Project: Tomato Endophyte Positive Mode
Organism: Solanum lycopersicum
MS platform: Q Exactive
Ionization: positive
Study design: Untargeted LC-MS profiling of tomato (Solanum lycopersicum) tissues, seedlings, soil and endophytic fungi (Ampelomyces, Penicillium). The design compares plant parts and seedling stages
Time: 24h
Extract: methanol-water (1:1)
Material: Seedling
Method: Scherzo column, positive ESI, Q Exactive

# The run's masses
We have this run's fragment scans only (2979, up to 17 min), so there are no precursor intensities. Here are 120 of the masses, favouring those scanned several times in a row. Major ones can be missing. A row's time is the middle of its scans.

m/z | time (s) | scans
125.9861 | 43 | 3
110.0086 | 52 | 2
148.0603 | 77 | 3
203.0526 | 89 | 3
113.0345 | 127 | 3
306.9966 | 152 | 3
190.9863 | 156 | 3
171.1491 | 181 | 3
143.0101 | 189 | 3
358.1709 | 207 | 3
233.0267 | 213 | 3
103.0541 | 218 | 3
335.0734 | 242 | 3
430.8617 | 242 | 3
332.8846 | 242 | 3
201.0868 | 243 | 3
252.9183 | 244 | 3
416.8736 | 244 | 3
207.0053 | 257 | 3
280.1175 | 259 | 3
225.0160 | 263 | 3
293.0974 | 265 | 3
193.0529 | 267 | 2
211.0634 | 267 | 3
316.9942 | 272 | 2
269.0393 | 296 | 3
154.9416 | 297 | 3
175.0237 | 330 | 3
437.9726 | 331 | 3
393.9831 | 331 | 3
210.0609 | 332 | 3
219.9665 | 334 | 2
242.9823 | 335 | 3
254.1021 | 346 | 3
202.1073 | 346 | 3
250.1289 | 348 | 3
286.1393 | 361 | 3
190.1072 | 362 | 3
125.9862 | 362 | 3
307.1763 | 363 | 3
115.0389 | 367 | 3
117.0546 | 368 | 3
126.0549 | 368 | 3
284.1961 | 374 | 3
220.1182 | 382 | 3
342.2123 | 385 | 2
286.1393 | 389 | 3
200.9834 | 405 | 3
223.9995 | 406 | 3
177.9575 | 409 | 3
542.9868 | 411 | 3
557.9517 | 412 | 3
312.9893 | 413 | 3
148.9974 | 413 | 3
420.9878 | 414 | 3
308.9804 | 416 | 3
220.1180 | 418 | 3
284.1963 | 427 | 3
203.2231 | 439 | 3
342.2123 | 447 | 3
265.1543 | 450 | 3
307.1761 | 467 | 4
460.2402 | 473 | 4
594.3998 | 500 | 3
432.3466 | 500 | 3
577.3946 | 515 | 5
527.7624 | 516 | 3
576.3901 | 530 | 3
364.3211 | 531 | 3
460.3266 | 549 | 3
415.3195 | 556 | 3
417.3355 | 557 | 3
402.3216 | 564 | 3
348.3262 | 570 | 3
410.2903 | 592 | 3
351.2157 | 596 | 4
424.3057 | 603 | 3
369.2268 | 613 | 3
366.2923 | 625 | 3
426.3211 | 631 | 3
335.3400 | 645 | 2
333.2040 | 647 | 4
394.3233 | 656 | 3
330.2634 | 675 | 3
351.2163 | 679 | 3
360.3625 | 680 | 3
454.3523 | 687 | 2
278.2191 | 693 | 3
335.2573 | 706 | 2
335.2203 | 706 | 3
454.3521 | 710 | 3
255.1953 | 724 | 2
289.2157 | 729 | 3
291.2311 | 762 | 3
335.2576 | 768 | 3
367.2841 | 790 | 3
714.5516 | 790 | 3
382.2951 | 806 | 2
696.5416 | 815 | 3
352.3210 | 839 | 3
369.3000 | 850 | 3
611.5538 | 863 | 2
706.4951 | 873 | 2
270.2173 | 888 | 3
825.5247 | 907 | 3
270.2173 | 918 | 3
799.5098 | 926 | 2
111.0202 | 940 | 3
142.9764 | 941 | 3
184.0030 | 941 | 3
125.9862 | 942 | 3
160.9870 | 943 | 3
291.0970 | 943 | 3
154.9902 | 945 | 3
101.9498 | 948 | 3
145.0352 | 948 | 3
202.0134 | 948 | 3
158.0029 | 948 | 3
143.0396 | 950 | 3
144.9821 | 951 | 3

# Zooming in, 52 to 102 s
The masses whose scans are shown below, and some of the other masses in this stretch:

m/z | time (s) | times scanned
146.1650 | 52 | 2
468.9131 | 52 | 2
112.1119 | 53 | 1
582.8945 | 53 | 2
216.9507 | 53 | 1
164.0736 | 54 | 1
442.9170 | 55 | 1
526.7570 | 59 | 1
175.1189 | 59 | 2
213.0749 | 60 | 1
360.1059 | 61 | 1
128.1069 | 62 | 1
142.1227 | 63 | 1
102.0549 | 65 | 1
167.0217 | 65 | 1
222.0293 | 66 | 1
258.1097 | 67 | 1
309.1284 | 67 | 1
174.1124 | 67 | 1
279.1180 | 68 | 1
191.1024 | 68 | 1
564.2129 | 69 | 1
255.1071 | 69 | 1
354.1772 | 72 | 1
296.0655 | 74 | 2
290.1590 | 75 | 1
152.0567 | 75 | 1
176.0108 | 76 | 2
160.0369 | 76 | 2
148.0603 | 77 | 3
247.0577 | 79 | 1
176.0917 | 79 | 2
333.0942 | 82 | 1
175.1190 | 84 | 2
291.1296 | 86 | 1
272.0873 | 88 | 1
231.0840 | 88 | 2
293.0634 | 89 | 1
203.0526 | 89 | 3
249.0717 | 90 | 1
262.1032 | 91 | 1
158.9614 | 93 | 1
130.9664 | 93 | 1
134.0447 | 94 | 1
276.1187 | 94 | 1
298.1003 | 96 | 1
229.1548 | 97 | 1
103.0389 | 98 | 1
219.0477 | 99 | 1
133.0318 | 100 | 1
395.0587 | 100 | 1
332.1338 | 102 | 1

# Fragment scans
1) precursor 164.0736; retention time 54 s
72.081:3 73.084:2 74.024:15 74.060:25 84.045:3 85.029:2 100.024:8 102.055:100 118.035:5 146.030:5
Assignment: Assigned ions: 102.055 C4H8NO2+, 74.060 C3H8NO+, 74.024 C2H4NO2+. Ion formula C6H14NO2S+; adduct and structure open. Estimated probability 1.00. Likely class: Carboxylic acids and derivatives.

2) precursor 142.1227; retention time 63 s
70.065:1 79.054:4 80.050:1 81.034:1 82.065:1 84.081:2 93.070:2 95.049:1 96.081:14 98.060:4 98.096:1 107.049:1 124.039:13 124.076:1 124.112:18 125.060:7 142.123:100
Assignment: Fragment formulas: 124.112 C8H14N+, 96.081 C6H10N+, 79.054 C6H7+. Likely formula C8H15NO ([M+H]+, ion C8H16NO+). Estimated probability 0.96.
Structure candidates for C8H15NO [M+H]+, most likely first:
Tropine, CN1C2CCC1CC(O)C2 21%
8-methyl-8-azabicyclo[3.2.1]octan-6-ol, CN1C2CCCC1C(O)C2 3%
not listed 76%

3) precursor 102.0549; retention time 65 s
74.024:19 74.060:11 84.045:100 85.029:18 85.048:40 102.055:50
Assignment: Ion formula C4H8NO2+; adduct and structure open. May be an in-source fragment. Estimated probability 1.00.

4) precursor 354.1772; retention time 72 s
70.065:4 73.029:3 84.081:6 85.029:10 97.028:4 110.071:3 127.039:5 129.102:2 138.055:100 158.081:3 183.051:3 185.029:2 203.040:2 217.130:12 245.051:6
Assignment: Small ions: 138.055 C7H8NO2+, 127.039 C6H7O3+, 85.029 C4H5O2+, 84.081 C5H10N+. No formula scored well. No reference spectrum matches.

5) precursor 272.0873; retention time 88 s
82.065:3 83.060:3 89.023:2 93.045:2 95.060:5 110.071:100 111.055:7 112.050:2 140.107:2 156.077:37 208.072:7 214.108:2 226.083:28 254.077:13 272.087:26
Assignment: Neutral losses: H2O to 254.077, CH2O2 to 226.083. [M+H]+ of C10H13N3O6; a weak lead is O=C(CC(O)C(=O)O)NC(Cc1cnc[nH]1)C(=O)O or something close to it. Estimated probability 0.53. Likely class: Carboxylic acids and derivatives.
Structure candidates for C10H13N3O6 [M+H]+, most likely first:
O=C(CC(O)C(=O)O)NC(Cc1cnc[nH]1)C(=O)O 36%
O=C(O)CC(O)C(=O)NC(Cc1cnc[nH]1)C(=O)O (in silico) 10%
not listed 54%

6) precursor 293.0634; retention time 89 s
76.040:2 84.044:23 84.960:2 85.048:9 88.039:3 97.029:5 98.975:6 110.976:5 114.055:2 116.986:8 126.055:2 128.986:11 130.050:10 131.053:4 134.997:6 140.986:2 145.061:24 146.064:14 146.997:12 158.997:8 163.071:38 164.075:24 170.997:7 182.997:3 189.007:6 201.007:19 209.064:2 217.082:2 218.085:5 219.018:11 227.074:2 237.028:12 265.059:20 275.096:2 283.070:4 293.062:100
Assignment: Small ions: 145.061 C5H9N2O3+, 130.050 C5H8NO3+, 97.029 C5H5O2+, 88.039 C3H6NO2+, 84.044 C4H6NO+. No formula scored well. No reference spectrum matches.

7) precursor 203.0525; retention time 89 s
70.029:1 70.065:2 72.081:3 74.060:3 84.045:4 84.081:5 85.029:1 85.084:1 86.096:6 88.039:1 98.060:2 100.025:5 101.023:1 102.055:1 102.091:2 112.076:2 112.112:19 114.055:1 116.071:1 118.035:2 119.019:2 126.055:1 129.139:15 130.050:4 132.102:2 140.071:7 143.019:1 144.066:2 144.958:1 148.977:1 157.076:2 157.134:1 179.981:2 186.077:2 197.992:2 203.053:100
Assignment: Small ions: 157.076 C10H9N2+, 130.050 C5H8NO3+, 98.060 C5H8NO+, 84.045 C4H6NO+. No formula scored well. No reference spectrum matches.

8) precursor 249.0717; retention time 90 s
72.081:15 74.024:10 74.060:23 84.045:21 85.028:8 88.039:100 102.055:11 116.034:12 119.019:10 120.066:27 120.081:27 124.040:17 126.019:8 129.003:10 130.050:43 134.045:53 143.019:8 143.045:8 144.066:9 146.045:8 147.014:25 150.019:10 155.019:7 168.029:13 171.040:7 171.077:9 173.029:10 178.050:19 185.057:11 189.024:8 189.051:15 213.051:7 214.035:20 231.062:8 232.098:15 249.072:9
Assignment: Neutral losses: H2O + NH3 to 214.035, C2H4O2 to 189.051, CH2O2 + H2O to 185.057. Fragments: 134.045 C4H8NO4+, 130.050 C5H8NO3+, 88.039 C3H6NO2+. [M+H]+ of C8H12N2O7; a weak lead is Aspartyl-Aspartate, NC(CC(=O)O)C(=O)NC(CC(=O)O)C(=O)O or something close to it. Estimated probability 0.56. Likely class: Carboxylic acids and derivatives.

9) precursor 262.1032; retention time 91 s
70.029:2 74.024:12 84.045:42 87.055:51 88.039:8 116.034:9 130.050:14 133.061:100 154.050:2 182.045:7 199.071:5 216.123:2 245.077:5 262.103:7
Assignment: Neutral losses: C5H7NO3 to 133.061. Assigned ions: 133.061 C4H9N2O3+, 87.055 C3H7N2O+, 84.045 C4H6NO+. [M+H]+ of C9H15N3O6, probably gamma-Glutamylasparagine, NC(=O)CC(NC(=O)CCC(N)C(=O)O)C(=O)O. Estimated probability 0.72. Likely class: Carboxylic acids and derivatives.
Structure candidates for C9H15N3O6 [M+H]+, most likely first:
gamma-Glutamylasparagine, NC(=O)CC(NC(=O)CCC(N)C(=O)O)C(=O)O 72%
glu-asn, NC(=O)CC(NC(=O)C(N)CCC(=O)O)C(=O)O 3%
not listed 25%

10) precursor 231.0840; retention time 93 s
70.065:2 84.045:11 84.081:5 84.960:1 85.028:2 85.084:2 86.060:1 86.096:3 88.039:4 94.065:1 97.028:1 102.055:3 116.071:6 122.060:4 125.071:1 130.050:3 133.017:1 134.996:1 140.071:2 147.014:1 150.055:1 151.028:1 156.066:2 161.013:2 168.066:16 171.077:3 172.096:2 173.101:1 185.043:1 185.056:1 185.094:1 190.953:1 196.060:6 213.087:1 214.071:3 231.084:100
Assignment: Small ions: 102.055 C4H8NO2+, 88.039 C3H6NO2+, 84.081 C5H10N+, 84.045 C4H6NO+, 70.065 C4H8N+. No formula scored well. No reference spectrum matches.

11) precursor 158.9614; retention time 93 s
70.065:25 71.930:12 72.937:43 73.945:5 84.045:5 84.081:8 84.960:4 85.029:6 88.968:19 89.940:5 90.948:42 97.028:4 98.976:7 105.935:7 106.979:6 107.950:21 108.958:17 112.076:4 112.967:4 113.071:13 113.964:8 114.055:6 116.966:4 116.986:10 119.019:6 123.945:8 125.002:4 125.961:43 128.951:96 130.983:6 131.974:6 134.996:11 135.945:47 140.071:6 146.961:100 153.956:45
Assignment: Likely salt cluster ion. Estimated probability 0.80.

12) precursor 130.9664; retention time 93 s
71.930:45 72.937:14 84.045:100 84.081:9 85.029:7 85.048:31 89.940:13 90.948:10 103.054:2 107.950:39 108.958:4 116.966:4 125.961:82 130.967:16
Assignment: Probably not a sample metabolite as such: iron adduct ion, FeC2H5NO2+. Estimated probability 0.97.

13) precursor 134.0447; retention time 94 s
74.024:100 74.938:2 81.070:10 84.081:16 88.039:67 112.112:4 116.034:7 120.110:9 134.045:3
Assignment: Neutral losses: CH2O2 to 88.039, C2H4O2 to 74.024. [M+H]+ of C4H7NO4, probably Aspartic acid, NC(CC(=O)O)C(=O)O. Estimated probability 0.85. Likely class: Carboxylic acids and derivatives.
Structure candidates for C4H7NO4 [M+H]+, most likely first:
Aspartic acid, NC(CC(=O)O)C(=O)O 85%
2-acetyloxy-2-aminoacetic acid, CC(=O)OC(N)C(=O)O 3%
not listed 12%

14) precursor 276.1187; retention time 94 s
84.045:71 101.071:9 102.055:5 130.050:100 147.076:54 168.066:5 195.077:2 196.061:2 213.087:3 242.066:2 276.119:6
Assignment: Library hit: gamma-Glutamylglutamine; C10H17N3O6; [M+H]+; C(CC(N)=O)C(NC(=O)CCC(N)C(=O)O)C(=O)O. Could also be Glu-Gln (NC(=O)CCC(NC(=O)C(N)CCC(=O)O)C(=O)O).

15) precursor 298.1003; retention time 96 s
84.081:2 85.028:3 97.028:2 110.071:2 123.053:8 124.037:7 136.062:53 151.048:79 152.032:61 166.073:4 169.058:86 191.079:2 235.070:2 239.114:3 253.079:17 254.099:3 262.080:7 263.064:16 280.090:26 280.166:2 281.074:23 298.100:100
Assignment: Comes out with scan 14, and together they fit one molecule, C10H17N3O6, as [M+H]+ there and [M+Na]+ here. Neutral losses: NH3 to 281.074, H2O to 280.090, CH3NO to 253.079, C5H7NO3 to 169.058. Assigned ions: 281.074 C10H14N2NaO6+, 280.090 C10H15N3NaO5+, 253.079 C9H14N2NaO5+, 169.058 C5H10N2NaO3+, 152.032 C5H7NNaO3+, 151.048 C5H8N2NaO2+. [M+Na]+ of C10H17N3O6; best candidate, uncertain: gamma-Glutamylglutamine, NC(=O)CCC(NC(=O)CCC(N)C(=O)O)C(=O)O. Estimated probability 0.67. Likely class: Carboxylic acids and derivatives.
Structure candidates for C10H17N3O6 [M+Na]+, most likely first:
gamma-Glutamylglutamine, NC(=O)CCC(NC(=O)CCC(N)C(=O)O)C(=O)O 67%
not listed 33%

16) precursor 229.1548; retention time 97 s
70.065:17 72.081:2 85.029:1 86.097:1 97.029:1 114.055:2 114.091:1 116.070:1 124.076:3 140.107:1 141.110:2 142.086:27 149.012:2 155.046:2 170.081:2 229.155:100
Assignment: [M]+ of C11H21N2O3; best candidate, uncertain: Tmap, CC(C(=O)N1CCCC1C(=O)[O-])[N+](C)(C)C. Estimated probability 0.67. Likely class: Carboxylic acids and derivatives.
Structure candidates for C11H20N2O3 [M]+, most likely first:
Tmap, CC(C(=O)N1CCCC1C(=O)[O-])[N+](C)(C)C 67%
not listed 33%

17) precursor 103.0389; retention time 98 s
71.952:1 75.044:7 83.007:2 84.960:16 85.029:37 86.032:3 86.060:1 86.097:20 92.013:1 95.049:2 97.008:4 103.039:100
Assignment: Neutral losses: H2O to 85.029, CO to 75.044. Small ions: 85.029 C4H5O2+, 75.044 C3H7O2+. No formula scored well. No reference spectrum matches.

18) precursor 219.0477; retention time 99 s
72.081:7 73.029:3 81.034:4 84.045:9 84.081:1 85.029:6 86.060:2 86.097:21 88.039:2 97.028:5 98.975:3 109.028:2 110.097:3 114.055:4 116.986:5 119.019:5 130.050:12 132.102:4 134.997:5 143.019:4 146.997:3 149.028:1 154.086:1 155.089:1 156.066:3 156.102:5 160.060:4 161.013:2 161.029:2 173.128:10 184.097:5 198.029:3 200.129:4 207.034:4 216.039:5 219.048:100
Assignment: Small ions: 114.055 C5H8NO2+, 88.039 C3H6NO2+, 84.045 C4H6NO+, 81.034 C5H5O+, 73.029 C3H5O2+. No formula scored well. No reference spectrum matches.

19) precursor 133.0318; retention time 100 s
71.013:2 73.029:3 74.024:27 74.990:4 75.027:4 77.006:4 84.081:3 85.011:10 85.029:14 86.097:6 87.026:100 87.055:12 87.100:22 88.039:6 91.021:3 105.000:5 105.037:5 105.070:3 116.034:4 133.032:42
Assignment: Neutral losses: CH2O2 to 87.026, CH4S to 85.029. Peaks explained: 105.000 C3H5O2S+, 87.026 C4H7S+, 85.029 C4H5O2+, 85.011 C4H5S+. Likely formula C5H8O2S ([M+H]+, ion C5H9O2S+). Estimated probability 0.89.
Structure candidates for C5H8O2S [M+H]+, most likely first:
3-methylsulfanyloxolan-2-one, CSC1CCOC1=O 31%
not listed 69%

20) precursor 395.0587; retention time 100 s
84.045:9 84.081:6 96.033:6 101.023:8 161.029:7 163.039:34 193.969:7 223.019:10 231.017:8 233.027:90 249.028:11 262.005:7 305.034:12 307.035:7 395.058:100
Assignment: [M+Na]+ of C15H16O11; best candidate, uncertain: 2-O-caffeoylglucaric acid, O=C(C=Cc1ccc(O)c(O)c1)OC(C(=O)O)C(O)C(O)C(O)C(=O)O. Estimated probability 0.52. Likely class: Organooxygen compounds. A better scan would help confirm this.
Structure candidates for C15H16O11 [M+Na]+, most likely first:
2-O-caffeoylglucaric acid, O=C(C=Cc1ccc(O)c(O)c1)OC(C(=O)O)C(O)C(O)C(O)C(=O)O 52%
O=C(C=Cc1ccc(O)c(O)c1)OC(=O)C(O)C(O)C(O)C(O)C(=O)O 4%
not listed 44%

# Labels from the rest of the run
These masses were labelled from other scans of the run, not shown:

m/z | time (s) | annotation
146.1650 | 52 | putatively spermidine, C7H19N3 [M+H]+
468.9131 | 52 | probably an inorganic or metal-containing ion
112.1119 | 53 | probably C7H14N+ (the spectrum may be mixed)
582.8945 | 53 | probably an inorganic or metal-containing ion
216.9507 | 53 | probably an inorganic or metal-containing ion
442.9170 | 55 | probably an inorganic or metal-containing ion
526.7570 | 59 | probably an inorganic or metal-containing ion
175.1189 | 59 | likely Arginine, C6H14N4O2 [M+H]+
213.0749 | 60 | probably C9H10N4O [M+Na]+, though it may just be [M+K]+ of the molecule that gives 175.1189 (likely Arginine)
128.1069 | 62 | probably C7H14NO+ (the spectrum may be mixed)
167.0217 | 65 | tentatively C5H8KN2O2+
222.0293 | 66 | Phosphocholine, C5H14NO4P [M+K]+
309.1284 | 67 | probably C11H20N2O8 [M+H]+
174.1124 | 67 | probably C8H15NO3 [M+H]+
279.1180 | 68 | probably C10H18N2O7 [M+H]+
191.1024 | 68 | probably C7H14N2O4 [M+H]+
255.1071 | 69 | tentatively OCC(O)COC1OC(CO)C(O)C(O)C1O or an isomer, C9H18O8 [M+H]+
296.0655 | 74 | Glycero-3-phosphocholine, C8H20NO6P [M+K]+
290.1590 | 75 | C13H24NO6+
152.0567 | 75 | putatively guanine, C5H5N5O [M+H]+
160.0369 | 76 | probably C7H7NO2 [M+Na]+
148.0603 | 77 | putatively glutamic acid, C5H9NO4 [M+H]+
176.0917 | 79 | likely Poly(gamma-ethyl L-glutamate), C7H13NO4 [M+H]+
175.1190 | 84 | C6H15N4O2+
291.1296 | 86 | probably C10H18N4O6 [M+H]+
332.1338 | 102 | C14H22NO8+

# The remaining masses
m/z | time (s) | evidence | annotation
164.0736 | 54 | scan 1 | C6H14NO2S+
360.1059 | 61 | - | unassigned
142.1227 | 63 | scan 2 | probably C8H15NO [M+H]+
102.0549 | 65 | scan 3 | C4H8NO2+
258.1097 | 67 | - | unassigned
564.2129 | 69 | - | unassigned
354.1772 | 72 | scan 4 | unassigned
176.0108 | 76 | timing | probably [M+K]+ of the molecule that gives 160.0369 (C7H7NO2)
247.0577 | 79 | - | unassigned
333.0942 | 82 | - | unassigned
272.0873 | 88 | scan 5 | tentatively O=C(CC(O)C(=O)O)NC(Cc1cnc[nH]1)C(=O)O or an isomer, C10H13N3O6 [M+H]+
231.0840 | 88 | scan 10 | unassigned
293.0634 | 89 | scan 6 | unassigned
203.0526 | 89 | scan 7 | unassigned
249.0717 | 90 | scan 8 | tentatively Aspartyl-Aspartate or an isomer, C8H12N2O7 [M+H]+
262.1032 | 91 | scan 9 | likely gamma-Glutamylasparagine, C9H15N3O6 [M+H]+
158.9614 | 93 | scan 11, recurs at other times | probably a salt cluster ion (perhaps background, or a peak's tail)
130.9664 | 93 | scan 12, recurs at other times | probably an iron adduct ion (perhaps background, or a peak's tail)
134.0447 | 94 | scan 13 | likely Aspartic acid, C4H7NO4 [M+H]+
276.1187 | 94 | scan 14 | putatively gamma-Glutamylglutamine or an isomer, C10H17N3O6 [M+H]+
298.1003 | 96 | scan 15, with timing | probably [M+Na]+ of the molecule that gives 276.1187 (putatively gamma-Glutamylglutamine or an isomer)
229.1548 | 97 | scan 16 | tentatively Tmap, C11H21N2O3 [M]+
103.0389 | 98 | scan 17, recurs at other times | unassigned (perhaps background, or a peak's tail)
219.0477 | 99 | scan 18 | unassigned
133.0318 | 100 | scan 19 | probably C5H8O2S [M+H]+
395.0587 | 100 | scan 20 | tentatively 2-O-caffeoylglucaric acid, C15H16O11 [M+Na]+

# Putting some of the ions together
- At 76 s, 2 masses probably come from one molecule, C7H7NO2: 160.0369 [M+Na]+ and 176.0108 [M+K]+.
- At 94 s, 2 masses probably come from one molecule, putatively gamma-Glutamylglutamine or an isomer (C10H17N3O6): 276.1187 [M+H]+ and 298.1003 [M+Na]+.